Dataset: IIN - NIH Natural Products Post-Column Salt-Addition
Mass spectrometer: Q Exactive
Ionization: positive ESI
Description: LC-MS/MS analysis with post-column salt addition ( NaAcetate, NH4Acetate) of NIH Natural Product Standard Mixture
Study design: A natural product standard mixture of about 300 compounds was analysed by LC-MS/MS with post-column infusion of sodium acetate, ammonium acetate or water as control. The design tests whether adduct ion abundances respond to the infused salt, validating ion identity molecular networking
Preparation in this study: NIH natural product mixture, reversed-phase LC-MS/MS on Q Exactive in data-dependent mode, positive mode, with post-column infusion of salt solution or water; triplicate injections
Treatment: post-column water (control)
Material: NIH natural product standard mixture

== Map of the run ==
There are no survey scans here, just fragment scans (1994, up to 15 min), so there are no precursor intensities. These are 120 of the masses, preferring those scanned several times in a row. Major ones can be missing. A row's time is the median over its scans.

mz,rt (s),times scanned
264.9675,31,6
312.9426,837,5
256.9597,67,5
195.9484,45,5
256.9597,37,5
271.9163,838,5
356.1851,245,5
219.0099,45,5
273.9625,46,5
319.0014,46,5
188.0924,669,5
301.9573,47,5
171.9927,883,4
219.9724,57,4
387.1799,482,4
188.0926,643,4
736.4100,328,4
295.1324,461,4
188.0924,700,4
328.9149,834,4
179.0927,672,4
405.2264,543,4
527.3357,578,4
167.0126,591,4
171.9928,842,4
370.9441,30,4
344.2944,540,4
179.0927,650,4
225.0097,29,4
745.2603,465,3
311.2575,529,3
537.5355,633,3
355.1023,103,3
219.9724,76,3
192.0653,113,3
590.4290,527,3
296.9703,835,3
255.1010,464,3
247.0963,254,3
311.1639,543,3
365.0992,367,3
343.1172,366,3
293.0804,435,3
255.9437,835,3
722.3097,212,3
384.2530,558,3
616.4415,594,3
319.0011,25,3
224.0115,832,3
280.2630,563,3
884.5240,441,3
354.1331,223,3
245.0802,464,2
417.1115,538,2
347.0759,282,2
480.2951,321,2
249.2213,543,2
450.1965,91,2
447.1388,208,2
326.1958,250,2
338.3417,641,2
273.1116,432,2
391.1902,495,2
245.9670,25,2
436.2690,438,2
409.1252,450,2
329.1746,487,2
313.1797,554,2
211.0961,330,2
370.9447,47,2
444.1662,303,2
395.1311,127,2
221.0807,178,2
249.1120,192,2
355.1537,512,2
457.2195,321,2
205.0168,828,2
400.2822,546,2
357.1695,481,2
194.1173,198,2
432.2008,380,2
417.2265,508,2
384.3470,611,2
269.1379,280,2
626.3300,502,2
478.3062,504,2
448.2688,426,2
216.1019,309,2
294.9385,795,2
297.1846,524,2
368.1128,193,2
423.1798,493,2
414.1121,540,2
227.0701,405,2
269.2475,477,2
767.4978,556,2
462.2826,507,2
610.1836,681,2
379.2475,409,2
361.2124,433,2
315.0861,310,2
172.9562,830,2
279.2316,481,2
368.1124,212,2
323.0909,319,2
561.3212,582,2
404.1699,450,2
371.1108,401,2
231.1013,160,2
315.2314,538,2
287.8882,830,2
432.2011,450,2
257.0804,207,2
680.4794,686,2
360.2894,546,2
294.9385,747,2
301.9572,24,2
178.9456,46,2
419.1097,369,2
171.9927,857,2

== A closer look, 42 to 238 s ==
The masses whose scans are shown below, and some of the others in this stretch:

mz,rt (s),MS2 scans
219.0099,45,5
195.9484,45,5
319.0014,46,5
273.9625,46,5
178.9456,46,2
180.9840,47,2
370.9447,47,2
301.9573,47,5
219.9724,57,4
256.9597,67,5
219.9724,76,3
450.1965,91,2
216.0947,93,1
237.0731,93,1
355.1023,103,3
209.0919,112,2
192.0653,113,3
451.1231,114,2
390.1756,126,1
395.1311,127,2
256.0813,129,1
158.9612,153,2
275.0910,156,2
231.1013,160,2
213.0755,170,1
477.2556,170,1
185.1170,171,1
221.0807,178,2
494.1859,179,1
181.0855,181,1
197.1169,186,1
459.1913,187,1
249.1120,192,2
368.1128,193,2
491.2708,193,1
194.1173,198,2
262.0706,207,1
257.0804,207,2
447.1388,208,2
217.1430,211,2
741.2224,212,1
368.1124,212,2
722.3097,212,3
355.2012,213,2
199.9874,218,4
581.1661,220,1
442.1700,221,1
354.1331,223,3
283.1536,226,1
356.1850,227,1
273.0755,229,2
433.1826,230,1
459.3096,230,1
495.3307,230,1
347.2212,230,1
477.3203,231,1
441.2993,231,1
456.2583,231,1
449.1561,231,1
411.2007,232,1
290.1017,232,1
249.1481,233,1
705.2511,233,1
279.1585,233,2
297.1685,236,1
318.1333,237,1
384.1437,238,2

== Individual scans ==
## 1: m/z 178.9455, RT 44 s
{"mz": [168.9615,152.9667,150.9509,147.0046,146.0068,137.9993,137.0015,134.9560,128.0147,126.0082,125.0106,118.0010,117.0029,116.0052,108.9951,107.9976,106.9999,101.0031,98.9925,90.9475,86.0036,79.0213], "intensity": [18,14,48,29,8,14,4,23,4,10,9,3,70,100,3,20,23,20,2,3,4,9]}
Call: Neutral losses: CO to 150.9509, CO2 to 134.9560.

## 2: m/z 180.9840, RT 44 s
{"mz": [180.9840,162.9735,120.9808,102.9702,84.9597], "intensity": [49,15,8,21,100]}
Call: Reads as inorganic or metal-containing ion. Estimated probability 0.80.

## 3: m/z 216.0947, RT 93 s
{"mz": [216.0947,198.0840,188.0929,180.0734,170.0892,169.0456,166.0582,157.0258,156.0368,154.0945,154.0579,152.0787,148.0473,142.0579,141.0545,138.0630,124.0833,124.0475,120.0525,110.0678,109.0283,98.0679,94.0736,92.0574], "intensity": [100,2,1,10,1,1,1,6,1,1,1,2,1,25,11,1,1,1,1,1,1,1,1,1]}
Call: Ion formula probably C10H15O5+. What was isolated is the M+1 isotope of that ion.

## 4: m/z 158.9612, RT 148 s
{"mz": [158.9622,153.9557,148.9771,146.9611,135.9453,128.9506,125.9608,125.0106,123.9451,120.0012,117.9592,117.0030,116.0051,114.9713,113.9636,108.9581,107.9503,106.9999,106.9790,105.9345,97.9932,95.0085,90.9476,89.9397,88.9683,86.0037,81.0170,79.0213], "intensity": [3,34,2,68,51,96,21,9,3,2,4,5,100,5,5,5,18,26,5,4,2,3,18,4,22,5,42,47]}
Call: Reads as inorganic or metal-containing ion. Estimated probability 0.80.

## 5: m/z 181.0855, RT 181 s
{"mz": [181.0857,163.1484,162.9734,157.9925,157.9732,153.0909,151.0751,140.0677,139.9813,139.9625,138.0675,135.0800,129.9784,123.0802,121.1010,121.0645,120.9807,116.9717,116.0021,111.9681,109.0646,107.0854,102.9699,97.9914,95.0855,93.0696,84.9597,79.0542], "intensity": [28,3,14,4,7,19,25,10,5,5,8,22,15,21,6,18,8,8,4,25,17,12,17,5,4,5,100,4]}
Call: C10H13O3+; most likely C10H12O3 as [M+H]+. No structure assigned.

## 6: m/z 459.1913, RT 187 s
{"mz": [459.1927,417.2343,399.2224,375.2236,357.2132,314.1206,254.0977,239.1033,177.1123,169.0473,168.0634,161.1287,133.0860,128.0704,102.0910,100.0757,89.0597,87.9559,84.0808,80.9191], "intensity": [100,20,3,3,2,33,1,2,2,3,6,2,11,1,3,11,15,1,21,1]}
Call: By mass alone: 161.1287 C7H17N2O2+, 133.0860 C6H13O3+, 102.0910 C5H12NO+, 100.0757 C5H10NO+, 89.0597 C4H9O2+, 84.0808 C5H10N+. Often a marker: 133.0860 (polyethylene glycol unit), 89.0597 (polyethylene glycol unit), 84.0808 (lysine or pipecolate immonium); isomers are possible.

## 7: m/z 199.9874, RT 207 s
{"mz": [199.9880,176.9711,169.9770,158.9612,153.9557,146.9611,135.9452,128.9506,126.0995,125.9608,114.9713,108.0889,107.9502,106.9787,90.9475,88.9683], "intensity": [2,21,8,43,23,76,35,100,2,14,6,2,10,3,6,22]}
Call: Reads as inorganic or metal-containing ion. Estimated probability 0.80.

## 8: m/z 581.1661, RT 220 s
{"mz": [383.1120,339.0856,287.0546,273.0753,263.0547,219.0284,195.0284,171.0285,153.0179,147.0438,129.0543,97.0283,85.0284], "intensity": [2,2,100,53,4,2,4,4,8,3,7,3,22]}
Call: By mass alone: 129.0543 C6H9O3+, 85.0284 C4H5O2+. Candidate ion formulas, none certain: C30H29O12+ 0.21.

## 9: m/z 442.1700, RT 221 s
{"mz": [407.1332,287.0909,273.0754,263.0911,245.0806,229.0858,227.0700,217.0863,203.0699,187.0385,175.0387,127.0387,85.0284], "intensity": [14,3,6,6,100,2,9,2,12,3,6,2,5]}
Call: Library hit: Praeroside II; C20H24O10; [M+NH4]+; CC1(C)Oc2ccc3ccc(=O)oc3c2C(O)C1OC1OC(CO)C(O)C(O)C1O. Regioisomers cannot be ruled out by MS2. (Phenylpropanoids and polyketides / Coumarins and derivatives).
Fragment ions:
  85.0284 C4H5O2+
  203.0699 C12H11O3+
  227.0700 C14H11O3+
  229.0858 C14H13O3+
  245.0806 C14H13O4+ (C6H15NO6 lost)
  263.0911 C14H15O5+ (C6H13NO5 lost)

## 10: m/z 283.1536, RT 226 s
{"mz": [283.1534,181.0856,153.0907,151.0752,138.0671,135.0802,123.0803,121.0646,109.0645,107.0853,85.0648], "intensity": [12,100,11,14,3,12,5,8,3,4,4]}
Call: C15H23O5+; most likely C15H22O5 as [M+H]+. No structure assigned. Estimated probability 0.96.
Fragment ions:
  107.0853 C8H11+ (C7H12O5 lost)
  121.0646 C8H9O+ (C7H14O4 lost)
  123.0803 C8H11O+ (C7H12O4 lost)
  135.0802 C9H11O+ (C6H12O4 lost)
  151.0752 C9H11O2+ (C6H12O3 lost)
  153.0907 C9H13O2+ (C6H10O3 lost)
  181.0856 C10H13O3+ (C5H10O2 lost)
  283.1534 C15H23O5+ (precursor)

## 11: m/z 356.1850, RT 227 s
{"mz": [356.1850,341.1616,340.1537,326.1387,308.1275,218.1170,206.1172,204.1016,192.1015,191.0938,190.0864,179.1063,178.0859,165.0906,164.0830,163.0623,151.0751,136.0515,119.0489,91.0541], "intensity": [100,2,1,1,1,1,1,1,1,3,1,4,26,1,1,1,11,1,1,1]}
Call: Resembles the [M+H]+ spectrum of Isocorypalmine (COc1cc2c(cc1O)C1Cc3ccc(OC)c(OC)c3CN1CC2, m/z 342.1700); the precursor differs by +CH2. 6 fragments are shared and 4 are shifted. Ion C21H26NO4+, neutral C21H25NO4. The scaffold is a hypothesis.
Fragment ions:
  91.0541 C7H7+
  119.0489 C8H7O+
  151.0751 C9H11O2+
  165.0906 C10H13O2+ (C11H13NO2 lost)
  178.0859 C10H12NO2+ (C11H14O2 lost)
  179.1063 C11H15O2+ (C10H11NO2 lost)
  190.0864 C11H12NO2+ (C10H14O2 lost)
  192.1015 C11H14NO2+ (C10H12O2 lost)
  206.1172 C12H16NO2+ (C9H10O2 lost)
  326.1387 C19H20NO4+ (C2H6 lost)
  340.1537 C20H22NO4+ (CH4 lost)
  356.1850 C21H26NO4+ (precursor)

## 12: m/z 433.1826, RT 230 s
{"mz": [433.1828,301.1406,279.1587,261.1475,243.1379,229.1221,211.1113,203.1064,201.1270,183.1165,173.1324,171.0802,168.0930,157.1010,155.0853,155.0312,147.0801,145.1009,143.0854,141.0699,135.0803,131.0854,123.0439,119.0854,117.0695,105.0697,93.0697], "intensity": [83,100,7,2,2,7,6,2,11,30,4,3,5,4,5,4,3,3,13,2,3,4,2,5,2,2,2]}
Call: Ion formula C21H30NaO8+; adduct and structure open. Estimated probability 0.99. Likely class: Prenol lipids.
Fragment ions:
  119.0854 C9H11+
  131.0854 C10H11+
  143.0854 C11H11+
  155.0312 C5H8NaO4+
  155.0853 C12H11+
  173.1324 C13H17+
  183.1165 C14H15+
  201.1270 C14H17O+
  211.1113 C15H15O+
  229.1221 C15H17O2+
  279.1587 C16H23O4+ (C5H7NaO4 lost)
  301.1406 C16H22NaO4+ (C5H8O4 lost)
  433.1828 C21H30NaO8+ (precursor)

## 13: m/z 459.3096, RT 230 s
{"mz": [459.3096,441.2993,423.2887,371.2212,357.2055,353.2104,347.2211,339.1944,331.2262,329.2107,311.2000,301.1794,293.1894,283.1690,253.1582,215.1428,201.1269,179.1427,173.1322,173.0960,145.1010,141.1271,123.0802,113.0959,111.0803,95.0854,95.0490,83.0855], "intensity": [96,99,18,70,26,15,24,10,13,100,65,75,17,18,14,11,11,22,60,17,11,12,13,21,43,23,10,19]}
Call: Ion formula C28H43O5+; adduct and structure open. Estimated probability 1.00. Likely class: Steroids and steroid derivatives.
Fragment ions:
  83.0855 C6H11+
  95.0490 C6H7O+
  95.0854 C7H11+
  111.0803 C7H11O+
  113.0959 C7H13O+
  123.0802 C8H11O+
  141.1271 C9H17O+
  145.1010 C11H13+
  173.0960 C12H13O+
  173.1322 C13H17+
  179.1427 C12H19O+
  201.1269 C14H17O+
  215.1428 C15H19O+
  253.1582 C18H21O+
  283.1690 C19H23O2+ (C9H20O3 lost)
  301.1794 C19H25O3+ (C9H18O2 lost)
  311.2000 C21H27O2+ (C7H16O3 lost)
  329.2107 C21H29O3+ (C7H14O2 lost)
  331.2262 C21H31O3+ (C7H12O2 lost)
  347.2211 C21H31O4+ (C7H12O lost)
  357.2055 C22H29O4+ (C6H14O lost)
  371.2212 C23H31O4+ (C5H12O lost)
  423.2887 C28H39O3+ (2 H2O lost)
  441.2993 C28H41O4+ (H2O lost)
  459.3096 C28H43O5+ (precursor)

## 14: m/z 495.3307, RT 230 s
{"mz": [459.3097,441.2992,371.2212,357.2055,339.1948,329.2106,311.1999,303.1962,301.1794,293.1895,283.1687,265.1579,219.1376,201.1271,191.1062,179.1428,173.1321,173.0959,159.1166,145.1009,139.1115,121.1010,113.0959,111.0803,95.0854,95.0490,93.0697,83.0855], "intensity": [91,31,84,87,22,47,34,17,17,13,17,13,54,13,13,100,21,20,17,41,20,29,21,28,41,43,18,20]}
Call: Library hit: CC(CC(O)C(C)(O)C1CCC2(O)C3=C(CCC12C)C1(C)CC(O)C(O)CC1C(=O)C3)C(C)(C)O; C28H46O7; [M+H]+.
Fragment ions:
  83.0855 C6H11+
  93.0697 C7H9+
  95.0490 C6H7O+
  95.0854 C7H11+
  111.0803 C7H11O+
  113.0959 C7H13O+
  121.1010 C9H13+
  139.1115 C9H15O+
  145.1009 C11H13+
  159.1166 C12H15+
  173.0959 C12H13O+
  173.1321 C13H17+
  179.1428 C12H19O+
  191.1062 C12H15O2+
  201.1271 C14H17O+
  219.1376 C14H19O2+
  441.2992 C28H41O4+ (3 H2O lost)
  459.3097 C28H43O5+ (2 H2O lost)

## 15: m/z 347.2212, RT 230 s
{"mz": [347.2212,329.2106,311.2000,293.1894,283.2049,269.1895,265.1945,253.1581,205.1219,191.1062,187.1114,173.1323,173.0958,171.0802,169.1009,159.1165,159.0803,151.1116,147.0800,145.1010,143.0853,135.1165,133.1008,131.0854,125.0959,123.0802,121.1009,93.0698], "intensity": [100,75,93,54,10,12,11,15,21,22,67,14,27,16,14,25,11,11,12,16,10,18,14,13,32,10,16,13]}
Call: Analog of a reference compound (CC(CCC(=O)O)C1CCC2C3C(=O)CC4CC(=O)CCC4(C)C3CCC12C); mass difference -42.0470, -C3H6. 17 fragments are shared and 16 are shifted. So [M+H]+ of C21H30O4. The scaffold is a hypothesis.
Fragment ions:
  93.0698 C7H9+
  121.1009 C9H13+
  123.0802 C8H11O+
  131.0854 C10H11+
  133.1008 C10H13+
  135.1165 C10H15+
  143.0853 C11H11+
  145.1010 C11H13+
  147.0800 C10H11O+
  159.1165 C12H15+ (C9H16O4 lost)
  169.1009 C13H13+ (C8H18O4 lost)
  173.0958 C12H13O+ (C9H18O3 lost)
  173.1323 C13H17+ (C8H14O4 lost)
  187.1114 C13H15O+ (C8H16O3 lost)
  253.1581 C18H21O+
  283.2049 C20H27O+ (CH2O2 + H2O lost)
  293.1894 C21H25O+ (3 H2O lost)
  311.2000 C21H27O2+ (2 H2O lost)
  329.2106 C21H29O3+ (H2O lost)
  347.2212 C21H31O4+ (precursor)

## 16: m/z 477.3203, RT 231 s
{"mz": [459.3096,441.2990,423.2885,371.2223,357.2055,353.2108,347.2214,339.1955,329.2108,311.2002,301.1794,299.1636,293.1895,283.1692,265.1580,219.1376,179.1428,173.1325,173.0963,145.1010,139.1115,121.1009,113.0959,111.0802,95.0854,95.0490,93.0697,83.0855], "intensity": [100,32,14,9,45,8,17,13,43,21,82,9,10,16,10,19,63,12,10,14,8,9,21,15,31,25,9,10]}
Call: Comes out with scan 14, and together they fit one molecule, C28H46O7, as [M+H]+ there and [M+H-H2O]+ here. From this scan alone: Tentatively Makisteron-A, CC(CC(O)C(C)(O)C1CCC2(O)C3=CC(=O)C4CC(O)C(O)CC4(C)C3CCC12C)C(C)(C)O (C28H46O7, [M+H-H2O]+). Estimated probability 0.56. Likely class: Steroids and steroid derivatives.
Fragment ions:
  83.0855 C6H11+
  93.0697 C7H9+
  95.0490 C6H7O+
  95.0854 C7H11+
  111.0802 C7H11O+
  113.0959 C7H13O+
  121.1009 C9H13+
  139.1115 C9H15O+
  145.1010 C11H13+
  173.0963 C12H13O+
  173.1325 C13H17+
  179.1428 C12H19O+
  219.1376 C14H19O2+
  301.1794 C19H25O3+ (C9H20O3 lost)
  329.2108 C21H29O3+ (C7H16O3 lost)
  347.2214 C21H31O4+ (C7H14O2 lost)
  423.2885 C28H39O3+ (3 H2O lost)
  441.2990 C28H41O4+ (2 H2O lost)
  459.3096 C28H43O5+ (H2O lost)
Candidates, with the chance of each:
  56% Makisteron-A, CC(CC(O)C(C)(O)C1CCC2(O)C3=CC(=O)C4CC(O)C(O)CC4(C)C3CCC12C)C(C)(C)O as [M+H-H2O]+
  14% CC(C)C(C)C1OC1C(C)(O)C1CCC2(O)C3=CC(=O)C4CC(O)C(O)CC4(C)C3CCC12C as [M+H]+
  6% makisterone B, CC(CO)C(C)CC(O)C(C)(O)C1CCC2(O)C3=CC(=O)C4CC(O)C(O)CC4(C)C3CCC12C as [M+H-H2O]+
  4% Panuosterone, CC(C)C(C)(O)CC(O)C(C)(O)C1CCC2(O)C3=CC(=O)C4CC(O)C(O)CC4(C)C3CCC12C as [M+H-H2O]+
  20% something else

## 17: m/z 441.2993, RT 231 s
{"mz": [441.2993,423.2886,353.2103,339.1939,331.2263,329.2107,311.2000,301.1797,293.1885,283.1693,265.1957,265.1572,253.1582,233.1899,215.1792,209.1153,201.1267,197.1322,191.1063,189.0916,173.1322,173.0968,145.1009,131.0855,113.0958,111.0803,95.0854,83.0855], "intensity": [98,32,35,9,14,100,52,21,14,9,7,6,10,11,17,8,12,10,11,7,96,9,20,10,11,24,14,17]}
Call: Ion formula C28H41O4+; adduct and structure open. Estimated probability 0.97.
Fragment ions:
  83.0855 C6H11+
  95.0854 C7H11+
  111.0803 C7H11O+
  113.0958 C7H13O+
  131.0855 C10H11+
  145.1009 C11H13+
  173.0968 C12H13O+
  173.1322 C13H17+
  189.0916 C12H13O2+
  191.1063 C12H15O2+
  197.1322 C15H17+
  201.1267 C14H17O+
  215.1792 C16H23+
  233.1899 C16H25O+
  253.1582 C18H21O+ (C10H20O3 lost)
  283.1693 C19H23O2+ (C9H18O2 lost)
  301.1797 C19H25O3+ (C9H16O lost)
  311.2000 C21H27O2+ (C7H14O2 lost)
  329.2107 C21H29O3+ (C7H12O lost)
  331.2263 C21H31O3+ (C7H10O lost)
  339.1939 C22H27O3+ (C6H14O lost)
  353.2103 C23H29O3+ (C5H12O lost)
  423.2886 C28H39O3+ (H2O lost)
  441.2993 C28H41O4+ (precursor)

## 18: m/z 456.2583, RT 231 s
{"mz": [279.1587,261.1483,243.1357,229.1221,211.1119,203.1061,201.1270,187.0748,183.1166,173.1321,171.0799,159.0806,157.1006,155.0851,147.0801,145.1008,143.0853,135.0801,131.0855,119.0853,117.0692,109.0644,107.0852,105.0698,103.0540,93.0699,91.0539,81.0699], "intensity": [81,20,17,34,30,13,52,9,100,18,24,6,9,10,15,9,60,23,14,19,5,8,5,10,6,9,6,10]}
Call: C23H38NO8+; most likely C23H34O8 as [M+NH4]+. No structure assigned. Estimated probability 0.99. Likely class: Prenol lipids.
Fragment ions:
  81.0699 C6H9+
  91.0539 C7H7+
  93.0699 C7H9+
  103.0540 C8H7+
  105.0698 C8H9+
  107.0852 C8H11+
  109.0644 C7H9O+
  117.0692 C9H9+
  119.0853 C9H11+
  131.0855 C10H11+
  135.0801 C9H11O+
  143.0853 C11H11+
  145.1008 C11H13+
  147.0801 C10H11O+
  155.0851 C12H11+
  157.1006 C12H13+
  159.0806 C11H11O+
  171.0799 C12H11O+
  173.1321 C13H17+
  183.1166 C14H15+
  187.0748 C12H11O2+
  201.1270 C14H17O+
  203.1061 C13H15O2+
  211.1119 C15H15O+
  229.1221 C15H17O2+
  261.1483 C16H21O3+ (C7H17NO5 lost)
  279.1587 C16H23O4+ (C7H15NO4 lost)

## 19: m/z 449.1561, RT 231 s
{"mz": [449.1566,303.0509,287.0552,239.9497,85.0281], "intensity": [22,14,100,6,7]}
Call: Ion formula probably C21H30KO8+. This ion alone may not settle the call.

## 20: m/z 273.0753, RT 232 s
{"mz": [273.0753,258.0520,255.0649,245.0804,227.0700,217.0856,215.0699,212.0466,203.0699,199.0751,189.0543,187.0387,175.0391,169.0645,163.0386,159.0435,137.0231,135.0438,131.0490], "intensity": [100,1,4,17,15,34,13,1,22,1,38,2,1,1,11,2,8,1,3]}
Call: 7-methoxy-8-(3-methyl-5-oxo-2H-furan-4-yl)chromen-2-one, C15H12O5, [M+H]+, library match (level 2). SMILES COc1ccc2ccc(=O)oc2c1C1=C(C)COC1=O. (Phenylpropanoids and polyketides / Coumarins and derivatives).
Fragment ions:
  131.0490 C9H7O+ (C6H6O4 lost)
  137.0231 C7H5O3+ (C8H8O2 lost)
  159.0435 C10H7O2+ (C5H6O3 lost)
  163.0386 C9H7O3+ (C6H6O2 lost)
  169.0645 C12H9O+ (C3H4O4 lost)
  175.0391 C10H7O3+ from *c1c(OC)ccc2ccc(=O)oc12
  187.0387 C11H7O3+ (C4H6O2 lost)
  189.0543 C11H9O3+ (C4H4O2 lost)
  199.0751 C13H11O2+ (C2H2O3 lost)
  203.0699 C12H11O3+ (C3H2O2 lost)
  215.0699 C13H11O3+ (C2H2O2 lost)
  217.0856 C13H13O3+ (C2O2 lost)
  227.0700 C14H11O3+ (CH2O2 lost)
  245.0804 C14H13O4+ (CO lost)
  255.0649 C15H11O4+ (H2O lost)
  273.0753 C15H13O5+ (precursor)

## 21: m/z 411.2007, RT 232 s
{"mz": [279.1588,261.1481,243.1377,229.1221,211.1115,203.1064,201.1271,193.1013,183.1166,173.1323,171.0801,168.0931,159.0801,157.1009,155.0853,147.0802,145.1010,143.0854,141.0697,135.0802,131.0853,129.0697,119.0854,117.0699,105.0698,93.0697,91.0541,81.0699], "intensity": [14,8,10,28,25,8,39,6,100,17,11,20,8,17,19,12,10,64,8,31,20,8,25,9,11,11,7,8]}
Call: [M+H]+ of C21H30O8; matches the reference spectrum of C=CC1(C)CC(OC(=O)C(=C)C(O)CO)C(C(=C)C(=O)OC)C(O)C1C(=C)CO. Belongs to Prenol lipids.
Fragment ions:
  81.0699 C6H9+
  91.0541 C7H7+
  93.0697 C7H9+
  105.0698 C8H9+
  117.0699 C9H9+
  119.0854 C9H11+
  129.0697 C10H9+
  131.0853 C10H11+
  135.0802 C9H11O+
  141.0697 C11H9+
  143.0854 C11H11+
  145.1010 C11H13+
  147.0802 C10H11O+
  155.0853 C12H11+
  157.1009 C12H13+
  159.0801 C11H11O+
  168.0931 C13H12+•
  171.0801 C12H11O+
  173.1323 C13H17+
  183.1166 C14H15+
  193.1013 C15H13+
  201.1271 C14H17O+
  203.1064 C13H15O2+
  211.1115 C15H15O+
  229.1221 C15H17O2+ (C6H14O6 lost)

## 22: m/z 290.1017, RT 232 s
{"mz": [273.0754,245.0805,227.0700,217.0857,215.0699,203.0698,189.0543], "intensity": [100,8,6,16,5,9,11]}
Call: Comes out with scan 20, and together they fit one molecule, C15H12O5, as [M+H]+ there and [M+NH4]+ here. That would make the ion C15H16NO5+.
Fragment ions:
  189.0543 C11H9O3+ (C4H7NO2 lost)
  203.0698 C12H11O3+ (C3H5NO2 lost)
  215.0699 C13H11O3+ (C2H5NO2 lost)
  217.0857 C13H13O3+ (C2H3NO2 lost)
  227.0700 C14H11O3+ (CH5NO2 lost)
  245.0805 C14H13O4+ (CH3NO lost)
  273.0754 C15H13O5+ (NH3 lost)
Candidates for C15H12O5 [M+NH4]+, with the chance of each:
  39% 7-methoxy-8-(3-methyl-5-oxo-2H-furan-4-yl)chromen-2-one, COc1ccc2ccc(=O)oc2c1C1=C(C)COC1=O
  18% 7-methoxy-8-(4-methyl-5-oxo-2H-furan-3-yl)chromen-2-one, COc1ccc2ccc(=O)oc2c1C1=C(C)C(=O)OC1
  4% 7-methoxy-6-(4-methyl-5-oxo-2H-furan-2-yl)chromen-2-one, COc1cc2oc(=O)ccc2cc1C1C=C(C)C(=O)O1
  39% something else

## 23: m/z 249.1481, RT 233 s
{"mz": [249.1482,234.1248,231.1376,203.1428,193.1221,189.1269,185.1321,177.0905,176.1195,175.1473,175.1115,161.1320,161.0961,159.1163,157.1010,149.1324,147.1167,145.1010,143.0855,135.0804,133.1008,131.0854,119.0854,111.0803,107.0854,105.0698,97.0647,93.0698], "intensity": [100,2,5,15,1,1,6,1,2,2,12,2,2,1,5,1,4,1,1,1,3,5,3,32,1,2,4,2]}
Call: C15H21O3+; most likely C15H20O3 as [M+H]+. No structure assigned. Estimated probability 0.99. Likely class: Prenol lipids.
Fragment ions:
  93.0698 C7H9+ (C8H12O3 lost)
  97.0647 C6H9O+ (C9H12O2 lost)
  105.0698 C8H9+ (C7H12O3 lost)
  111.0803 C7H11O+ (C8H10O2 lost)
  119.0854 C9H11+ (C6H10O3 lost)
  131.0854 C10H11+ (C5H10O3 lost)
  133.1008 C10H13+ (C5H8O3 lost)
  145.1010 C11H13+ (C4H8O3 lost)
  147.1167 C11H15+ (C4H6O3 lost)
  157.1010 C12H13+ (C3H8O3 lost)
  161.0961 C11H13O+ (C4H8O2 lost)
  161.1320 C12H17+ (C3H4O3 lost)
  175.1115 C12H15O+ (C3H6O2 lost)
  175.1473 C13H19+ (C2H2O3 lost)
  185.1321 C14H17+ (CH2O2 + H2O lost)
  189.1269 C13H17O+ (C2H4O2 lost)
  203.1428 C14H19O+ (CH2O2 lost)
  231.1376 C15H19O2+ (H2O lost)
  249.1482 C15H21O3+ (precursor)
Candidates for C15H20O3 [M+H]+, with the chance of each:
  7% 3-Oxoalloalantolactone, CC1=C2CC3C(CC2(C)CCC1=O)OC(=O)C3C
  3% CC1CC2OC(=O)C(C)C2CC2(C)CC(=O)C=C12
  90% something else

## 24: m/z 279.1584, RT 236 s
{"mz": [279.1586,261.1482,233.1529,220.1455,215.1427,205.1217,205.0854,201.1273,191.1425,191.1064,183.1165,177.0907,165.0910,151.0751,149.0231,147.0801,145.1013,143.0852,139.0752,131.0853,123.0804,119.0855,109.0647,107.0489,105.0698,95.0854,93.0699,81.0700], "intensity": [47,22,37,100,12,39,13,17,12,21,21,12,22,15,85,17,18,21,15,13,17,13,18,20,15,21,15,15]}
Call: Ion formula C16H23O4+; adduct and structure open. Estimated probability 0.99.
Fragment ions:
  81.0700 C6H9+ (C10H14O4 lost)
  93.0699 C7H9+ (C9H14O4 lost)
  95.0854 C7H11+ (C9H12O4 lost)
  105.0698 C8H9+ (C8H14O4 lost)
  107.0489 C7H7O+ (C9H16O3 lost)
  109.0647 C7H9O+ (C9H14O3 lost)
  119.0855 C9H11+ (C7H12O4 lost)
  123.0804 C8H11O+ (C8H12O3 lost)
  131.0853 C10H11+ (C6H12O4 lost)
  139.0752 C8H11O2+ (C8H12O2 lost)
  143.0852 C11H11+ (C5H12O4 lost)
  145.1013 C11H13+ (C5H10O4 lost)
  147.0801 C10H11O+ (C6H12O3 lost)
  149.0231 C8H5O3+ (C8H18O lost)
  151.0751 C9H11O2+ (C7H12O2 lost)
  165.0910 C10H13O2+ (C6H10O2 lost)
  177.0907 C11H13O2+ (C5H10O2 lost)
  183.1165 C14H15+
  191.1064 C12H15O2+ (C4H8O2 lost)
  191.1425 C13H19O+ (C3H4O3 lost)
  201.1273 C14H17O+ (C2H6O3 lost)
  205.0854 C12H13O3+ (C4H10O lost)
  205.1217 C13H17O2+ (C3H6O2 lost)
  215.1427 C15H19O+ (CH2O2 + H2O lost)
  220.1455 C14H20O2+•
  233.1529 C15H21O2+ (CH2O2 lost)
  261.1482 C16H21O3+ (H2O lost)
  279.1586 C16H23O4+ (precursor)

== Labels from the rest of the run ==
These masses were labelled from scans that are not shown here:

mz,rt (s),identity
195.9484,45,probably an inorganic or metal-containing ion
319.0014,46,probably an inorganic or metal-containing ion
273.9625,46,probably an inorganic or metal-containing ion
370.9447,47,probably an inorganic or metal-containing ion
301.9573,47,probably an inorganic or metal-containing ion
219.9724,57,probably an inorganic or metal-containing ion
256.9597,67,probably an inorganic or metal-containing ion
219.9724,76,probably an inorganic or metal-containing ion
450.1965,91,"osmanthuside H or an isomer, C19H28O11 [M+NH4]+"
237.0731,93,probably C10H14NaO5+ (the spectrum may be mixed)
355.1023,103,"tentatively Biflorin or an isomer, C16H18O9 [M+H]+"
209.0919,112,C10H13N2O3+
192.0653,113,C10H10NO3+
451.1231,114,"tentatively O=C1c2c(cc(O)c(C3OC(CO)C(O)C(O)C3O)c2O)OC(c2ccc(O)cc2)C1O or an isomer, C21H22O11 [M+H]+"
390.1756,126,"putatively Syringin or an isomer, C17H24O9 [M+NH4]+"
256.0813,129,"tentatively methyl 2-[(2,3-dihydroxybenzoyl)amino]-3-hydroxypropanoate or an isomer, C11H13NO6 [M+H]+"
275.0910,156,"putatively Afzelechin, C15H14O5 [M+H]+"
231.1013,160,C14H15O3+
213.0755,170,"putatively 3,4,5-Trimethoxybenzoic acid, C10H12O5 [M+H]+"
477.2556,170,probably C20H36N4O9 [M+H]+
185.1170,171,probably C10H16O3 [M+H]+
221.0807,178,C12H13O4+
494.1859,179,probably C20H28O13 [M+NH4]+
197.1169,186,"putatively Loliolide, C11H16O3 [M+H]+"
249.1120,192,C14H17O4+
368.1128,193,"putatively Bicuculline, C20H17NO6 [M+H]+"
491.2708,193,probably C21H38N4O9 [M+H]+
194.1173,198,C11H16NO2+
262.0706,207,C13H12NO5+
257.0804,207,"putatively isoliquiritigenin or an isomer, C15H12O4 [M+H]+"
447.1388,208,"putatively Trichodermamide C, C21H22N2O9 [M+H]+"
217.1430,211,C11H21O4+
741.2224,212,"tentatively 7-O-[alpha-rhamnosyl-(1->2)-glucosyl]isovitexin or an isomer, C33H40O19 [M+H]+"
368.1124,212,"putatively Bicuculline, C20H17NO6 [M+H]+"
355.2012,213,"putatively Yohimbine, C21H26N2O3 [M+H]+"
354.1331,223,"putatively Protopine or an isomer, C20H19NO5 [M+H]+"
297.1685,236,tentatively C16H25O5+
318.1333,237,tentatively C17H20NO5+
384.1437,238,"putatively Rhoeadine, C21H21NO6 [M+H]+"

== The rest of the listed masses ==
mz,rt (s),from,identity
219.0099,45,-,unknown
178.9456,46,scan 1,unknown
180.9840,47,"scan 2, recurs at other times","probably an inorganic or metal-containing ion (perhaps background, or a peak's tail)"
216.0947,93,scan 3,perhaps an isotope peak of C10H15O5+
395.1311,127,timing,probably [M+Na]+ of the molecule that gives 390.1756 (putatively Syringin or an isomer)
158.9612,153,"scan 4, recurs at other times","probably an inorganic or metal-containing ion (perhaps background, or a peak's tail)"
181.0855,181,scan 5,probably C10H12O3 [M+H]+
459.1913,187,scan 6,unknown
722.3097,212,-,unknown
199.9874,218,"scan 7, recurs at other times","probably an inorganic or metal-containing ion (perhaps background, or a peak's tail)"
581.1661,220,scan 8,unknown
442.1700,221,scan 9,"putatively Praeroside II or an isomer, C20H24O10 [M+NH4]+"
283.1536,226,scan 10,probably C15H22O5 [M+H]+
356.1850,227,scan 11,probably C21H25NO4 [M+H]+
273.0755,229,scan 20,"putatively 7-methoxy-8-(3-methyl-5-oxo-2H-furan-4-yl)chromen-2-one, C15H12O5 [M+H]+"
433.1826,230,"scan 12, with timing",probably [M+Na]+ of the molecule that gives 411.2007 (C21H30O8)
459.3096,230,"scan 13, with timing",probably [M+H-2H2O]+ of the molecule that gives 495.3307 (C28H46O7)
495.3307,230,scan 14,"putatively CC(CC(O)C(C)(O)C1CCC2(O)C3=C(CCC12C)C1(C)CC(O)C(O)CC1C(=O)C3)C(C)(C)O, C28H46O7 [M+H]+"
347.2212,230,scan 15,probably C21H30O4 [M+H]+
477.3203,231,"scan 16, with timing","tentatively Makisteron-A, C28H46O7 [M+H-H2O]+, though it may just be [M+H-H2O]+ of the molecule that gives 495.3307 (C28H46O7)"
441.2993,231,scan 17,C28H41O4+
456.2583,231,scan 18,probably C23H34O8 [M+NH4]+
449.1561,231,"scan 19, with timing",probably [M+K]+ of the molecule that gives 411.2007 (C21H30O8)
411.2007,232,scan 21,"putatively C=CC1(C)CC(OC(=O)C(=C)C(O)CO)C(C(=C)C(=O)OC)C(O)C1C(=C)CO, C21H30O8 [M+H]+"
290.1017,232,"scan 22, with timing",probably [M+NH4]+ of the molecule that gives 273.0755 (C15H12O5)
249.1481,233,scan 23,probably C15H20O3 [M+H]+
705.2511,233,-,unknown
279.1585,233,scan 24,C16H23O4+

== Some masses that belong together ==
- At 126 s, 2 masses probably come from one molecule, putatively Syringin or an isomer (C17H24O9): 390.1756 [M+NH4]+ and 395.1311 [M+Na]+.
- At 229 s, 2 masses probably come from one molecule, putatively 7-methoxy-8-(3-methyl-5-oxo-2H-furan-4-yl)chromen-2-one (C15H12O5): 273.0755 [M+H]+ and 290.1017 [M+NH4]+.
- At 230 s, 2 masses probably come from one molecule, putatively CC(CC(O)C(C)(O)C1CCC2(O)C3=C(CCC12C)C1(C)CC(O)C(O)CC1C(=O)C3)C(C)(C)O (C28H46O7): 495.3307 [M+H]+ and 459.3096 [M+H-2H2O]+.
- At 232 s, 3 masses probably come from one molecule, putatively C=CC1(C)CC(OC(=O)C(=C)C(O)CO)C(C(=C)C(=O)OC)C(O)C1C(=C)CO (C21H30O8): 411.2007 [M+H]+, 433.1826 [M+Na]+ and 449.1561 [M+K]+.